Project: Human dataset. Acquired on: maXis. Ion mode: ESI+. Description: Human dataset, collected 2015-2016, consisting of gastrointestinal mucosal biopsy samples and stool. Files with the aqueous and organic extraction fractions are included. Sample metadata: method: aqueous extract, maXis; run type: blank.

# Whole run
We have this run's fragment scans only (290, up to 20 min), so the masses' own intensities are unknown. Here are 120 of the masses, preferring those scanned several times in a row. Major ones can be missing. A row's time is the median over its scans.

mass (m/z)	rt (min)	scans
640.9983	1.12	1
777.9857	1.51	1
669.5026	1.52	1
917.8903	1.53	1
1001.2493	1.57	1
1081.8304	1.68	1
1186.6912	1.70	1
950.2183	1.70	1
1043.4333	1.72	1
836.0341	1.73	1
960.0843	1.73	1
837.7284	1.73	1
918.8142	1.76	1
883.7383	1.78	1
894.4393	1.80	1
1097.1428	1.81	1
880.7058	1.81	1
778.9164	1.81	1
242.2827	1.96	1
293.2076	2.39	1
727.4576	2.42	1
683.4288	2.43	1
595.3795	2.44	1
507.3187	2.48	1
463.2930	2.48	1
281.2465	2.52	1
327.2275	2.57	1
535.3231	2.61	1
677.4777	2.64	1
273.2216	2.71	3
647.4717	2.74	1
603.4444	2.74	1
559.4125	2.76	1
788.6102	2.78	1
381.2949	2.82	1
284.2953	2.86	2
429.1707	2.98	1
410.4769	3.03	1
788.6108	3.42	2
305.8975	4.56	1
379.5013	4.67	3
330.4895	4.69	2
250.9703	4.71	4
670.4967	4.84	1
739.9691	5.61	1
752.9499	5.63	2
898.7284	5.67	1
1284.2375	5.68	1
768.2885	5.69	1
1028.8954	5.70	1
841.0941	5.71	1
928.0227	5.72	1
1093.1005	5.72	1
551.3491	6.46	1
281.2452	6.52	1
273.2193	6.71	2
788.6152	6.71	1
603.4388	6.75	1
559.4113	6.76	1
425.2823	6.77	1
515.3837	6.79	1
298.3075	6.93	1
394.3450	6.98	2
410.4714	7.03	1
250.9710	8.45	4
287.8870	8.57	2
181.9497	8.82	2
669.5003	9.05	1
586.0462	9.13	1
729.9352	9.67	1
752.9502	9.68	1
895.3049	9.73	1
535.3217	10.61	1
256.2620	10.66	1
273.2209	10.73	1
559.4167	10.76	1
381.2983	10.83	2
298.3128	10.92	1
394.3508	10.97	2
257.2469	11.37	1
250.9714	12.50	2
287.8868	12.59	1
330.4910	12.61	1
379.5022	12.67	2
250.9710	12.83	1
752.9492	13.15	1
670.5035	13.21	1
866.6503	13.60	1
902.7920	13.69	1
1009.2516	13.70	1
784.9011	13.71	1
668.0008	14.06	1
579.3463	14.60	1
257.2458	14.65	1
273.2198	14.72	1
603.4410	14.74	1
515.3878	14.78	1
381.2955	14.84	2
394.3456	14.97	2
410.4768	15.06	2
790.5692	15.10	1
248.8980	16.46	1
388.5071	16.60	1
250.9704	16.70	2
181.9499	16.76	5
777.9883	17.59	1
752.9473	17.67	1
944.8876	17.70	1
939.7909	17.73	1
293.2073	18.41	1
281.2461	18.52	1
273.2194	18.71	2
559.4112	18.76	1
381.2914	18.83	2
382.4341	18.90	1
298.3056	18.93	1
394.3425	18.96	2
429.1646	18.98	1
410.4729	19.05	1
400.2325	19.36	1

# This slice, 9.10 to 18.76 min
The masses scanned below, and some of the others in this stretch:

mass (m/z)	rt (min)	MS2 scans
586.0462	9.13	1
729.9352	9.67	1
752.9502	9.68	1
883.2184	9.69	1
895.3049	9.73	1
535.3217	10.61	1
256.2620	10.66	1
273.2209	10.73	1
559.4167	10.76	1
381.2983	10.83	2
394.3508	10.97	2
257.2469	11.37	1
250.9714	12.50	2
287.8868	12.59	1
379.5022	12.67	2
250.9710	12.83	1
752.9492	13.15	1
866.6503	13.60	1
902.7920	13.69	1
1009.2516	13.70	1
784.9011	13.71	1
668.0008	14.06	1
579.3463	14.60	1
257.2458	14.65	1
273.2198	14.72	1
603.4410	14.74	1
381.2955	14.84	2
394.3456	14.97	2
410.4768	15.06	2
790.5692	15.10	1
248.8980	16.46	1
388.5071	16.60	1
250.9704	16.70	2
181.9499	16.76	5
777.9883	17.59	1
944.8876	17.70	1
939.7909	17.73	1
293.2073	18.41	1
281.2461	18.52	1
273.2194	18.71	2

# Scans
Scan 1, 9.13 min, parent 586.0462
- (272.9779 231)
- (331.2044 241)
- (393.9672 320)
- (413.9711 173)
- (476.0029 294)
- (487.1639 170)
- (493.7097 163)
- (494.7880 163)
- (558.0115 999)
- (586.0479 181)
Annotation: Losses from the precursor: C2H4 to 558.0115.

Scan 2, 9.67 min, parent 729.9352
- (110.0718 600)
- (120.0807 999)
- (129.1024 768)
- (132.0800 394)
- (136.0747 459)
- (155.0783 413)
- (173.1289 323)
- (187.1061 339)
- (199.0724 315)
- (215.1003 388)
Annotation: Fragments with one fitting formula: 120.0807 C8H10N+. Possible markers: 120.0807 (phenylalanine immonium).

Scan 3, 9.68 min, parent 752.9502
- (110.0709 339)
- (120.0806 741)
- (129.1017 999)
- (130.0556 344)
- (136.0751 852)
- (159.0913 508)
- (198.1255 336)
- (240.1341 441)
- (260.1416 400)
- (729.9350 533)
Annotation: Fragments with one fitting formula: 120.0806 C8H10N+. Possible markers: 120.0806 (phenylalanine immonium).

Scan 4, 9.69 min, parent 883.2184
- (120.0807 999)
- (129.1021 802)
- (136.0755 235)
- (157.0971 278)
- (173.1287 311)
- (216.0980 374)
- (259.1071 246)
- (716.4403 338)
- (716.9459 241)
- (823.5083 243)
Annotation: Fragments with one fitting formula: 120.0807 C8H10N+. Possible markers: 120.0807 (phenylalanine immonium).

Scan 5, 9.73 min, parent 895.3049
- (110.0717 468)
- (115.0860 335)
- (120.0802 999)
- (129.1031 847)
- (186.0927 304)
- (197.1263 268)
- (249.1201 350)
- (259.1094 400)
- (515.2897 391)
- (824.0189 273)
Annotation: Fragments with one fitting formula: 129.1031 C6H13N2O+, 120.0802 C8H10N+, 115.0860 C5H11N2O+. Possible markers: 120.0802 (phenylalanine immonium).

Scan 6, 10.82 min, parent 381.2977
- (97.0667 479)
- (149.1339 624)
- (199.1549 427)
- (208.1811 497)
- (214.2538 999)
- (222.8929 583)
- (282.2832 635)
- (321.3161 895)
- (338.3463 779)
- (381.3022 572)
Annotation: Tentative composition C23H41O4+. This scan alone may not settle the call. Much of the strong signal is not assigned to this ion.

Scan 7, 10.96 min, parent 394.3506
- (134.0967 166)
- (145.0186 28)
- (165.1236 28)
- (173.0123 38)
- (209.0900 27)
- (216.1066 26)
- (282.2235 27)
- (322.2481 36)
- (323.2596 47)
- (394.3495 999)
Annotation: Tentative composition C21H48NO5+. This spectrum alone may not be enough to confirm it.

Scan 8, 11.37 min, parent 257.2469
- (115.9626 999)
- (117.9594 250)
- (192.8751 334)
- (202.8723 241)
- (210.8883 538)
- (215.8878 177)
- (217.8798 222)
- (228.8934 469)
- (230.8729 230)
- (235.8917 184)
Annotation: Tentative composition C16H33O2+. Much of the strong signal is not assigned to this ion.

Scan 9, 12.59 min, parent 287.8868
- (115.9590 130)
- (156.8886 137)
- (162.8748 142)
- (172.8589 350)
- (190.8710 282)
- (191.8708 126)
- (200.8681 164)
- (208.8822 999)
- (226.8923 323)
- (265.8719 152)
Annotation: Tentative composition C5H4BrN3NaOS2+.
Peak assignments:
- 115.9590 CH3NNaS2+

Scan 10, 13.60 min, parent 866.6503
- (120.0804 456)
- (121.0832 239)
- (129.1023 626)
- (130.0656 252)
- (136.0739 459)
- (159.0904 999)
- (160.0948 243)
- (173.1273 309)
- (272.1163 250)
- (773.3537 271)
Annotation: Fragments with one fitting formula: 130.0656 C9H8N+, 120.0804 C8H10N+. Possible markers: 130.0656 (indole methylene), 120.0804 (phenylalanine immonium).

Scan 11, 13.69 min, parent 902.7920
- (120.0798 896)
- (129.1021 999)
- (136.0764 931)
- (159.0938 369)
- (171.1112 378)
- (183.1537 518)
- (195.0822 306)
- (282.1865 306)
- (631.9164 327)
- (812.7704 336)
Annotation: Fragments with one fitting formula: 136.0764 C8H10NO+. Possible markers: 136.0764 (tyrosine immonium).

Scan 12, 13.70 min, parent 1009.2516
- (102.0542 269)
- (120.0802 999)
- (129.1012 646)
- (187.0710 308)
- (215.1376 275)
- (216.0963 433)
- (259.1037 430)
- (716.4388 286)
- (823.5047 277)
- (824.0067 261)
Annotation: Fragments with one fitting formula: 120.0802 C8H10N+, 102.0542 C4H8NO2+. Possible markers: 120.0802 (phenylalanine immonium).

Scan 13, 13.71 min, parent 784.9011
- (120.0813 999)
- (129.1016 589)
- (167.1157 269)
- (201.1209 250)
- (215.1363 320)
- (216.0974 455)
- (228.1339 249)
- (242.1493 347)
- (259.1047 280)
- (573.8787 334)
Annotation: Fragments with one fitting formula: 120.0813 C8H10N+. Possible markers: 120.0813 (phenylalanine immonium).

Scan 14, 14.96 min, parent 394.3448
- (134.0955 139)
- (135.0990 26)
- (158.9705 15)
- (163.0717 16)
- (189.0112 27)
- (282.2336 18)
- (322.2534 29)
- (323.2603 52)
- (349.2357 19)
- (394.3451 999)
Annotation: [M+H]+ of C28H43N, probably DODPA, CC(C)(C)CC(C)(C)c1ccc(Nc2ccc(C(C)(C)CC(C)(C)C)cc2)cc1.
Peak assignments:
- 134.0955 C9H12N+
- 322.2534 C23H32N+ (*C(C)(C)c1ccc(Nc2ccc(C(C)(C)CC(C)(C)C)cc2)cc1)
- 394.3451 C28H44N+ precursor
Ranked candidates for C28H43N [M+H]+:
- 81% DODPA, CC(C)(C)CC(C)(C)c1ccc(Nc2ccc(C(C)(C)CC(C)(C)C)cc2)cc1
- 19% something else

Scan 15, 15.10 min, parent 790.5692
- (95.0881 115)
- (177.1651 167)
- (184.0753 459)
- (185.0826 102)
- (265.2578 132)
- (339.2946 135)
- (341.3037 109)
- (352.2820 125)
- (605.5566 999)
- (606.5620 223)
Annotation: Not annotated.

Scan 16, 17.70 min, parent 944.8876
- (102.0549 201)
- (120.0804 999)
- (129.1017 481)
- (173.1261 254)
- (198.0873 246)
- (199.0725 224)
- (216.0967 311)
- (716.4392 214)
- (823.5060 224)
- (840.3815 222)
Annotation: Fragments with one fitting formula: 120.0804 C8H10N+, 102.0549 C4H8NO2+. Possible markers: 120.0804 (phenylalanine immonium).

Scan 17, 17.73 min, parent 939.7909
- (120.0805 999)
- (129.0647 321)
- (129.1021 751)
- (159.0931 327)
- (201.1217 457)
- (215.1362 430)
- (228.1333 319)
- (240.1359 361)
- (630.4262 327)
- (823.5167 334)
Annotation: Fragments with one fitting formula: 120.0805 C8H10N+. Possible markers: 120.0805 (phenylalanine immonium).

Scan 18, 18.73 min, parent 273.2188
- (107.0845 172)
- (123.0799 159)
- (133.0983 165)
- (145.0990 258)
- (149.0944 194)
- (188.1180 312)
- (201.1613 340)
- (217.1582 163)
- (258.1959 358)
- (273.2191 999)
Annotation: Tentative composition C19H29O+. This scan alone may not settle the call.

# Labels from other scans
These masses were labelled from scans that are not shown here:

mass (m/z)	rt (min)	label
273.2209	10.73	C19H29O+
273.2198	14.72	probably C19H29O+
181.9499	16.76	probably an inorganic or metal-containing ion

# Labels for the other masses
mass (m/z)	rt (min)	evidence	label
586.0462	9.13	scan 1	no label
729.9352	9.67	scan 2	no label
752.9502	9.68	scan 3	no label
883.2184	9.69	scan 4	no label
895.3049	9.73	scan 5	no label
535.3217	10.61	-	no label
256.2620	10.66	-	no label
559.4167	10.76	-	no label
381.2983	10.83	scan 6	tentatively C23H41O4+ (the spectrum may be mixed)
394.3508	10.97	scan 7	tentatively C21H48NO5+
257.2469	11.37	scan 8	tentatively C16H33O2+ (the spectrum may be mixed)
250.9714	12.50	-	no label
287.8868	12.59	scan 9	tentatively C5H4BrN3NaOS2+
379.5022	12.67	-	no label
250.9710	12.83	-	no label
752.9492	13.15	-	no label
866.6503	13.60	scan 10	no label
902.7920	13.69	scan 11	no label
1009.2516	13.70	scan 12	no label
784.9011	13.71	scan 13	no label
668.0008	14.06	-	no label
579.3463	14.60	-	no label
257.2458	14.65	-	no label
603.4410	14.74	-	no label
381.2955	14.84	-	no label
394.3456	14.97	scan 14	likely DODPA, C28H43N [M+H]+, usually a lab contaminant
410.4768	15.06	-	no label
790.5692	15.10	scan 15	no label
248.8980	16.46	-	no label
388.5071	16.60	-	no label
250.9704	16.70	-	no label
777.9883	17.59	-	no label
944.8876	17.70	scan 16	no label
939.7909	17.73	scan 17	no label
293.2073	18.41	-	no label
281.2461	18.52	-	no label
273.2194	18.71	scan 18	tentatively C19H29O+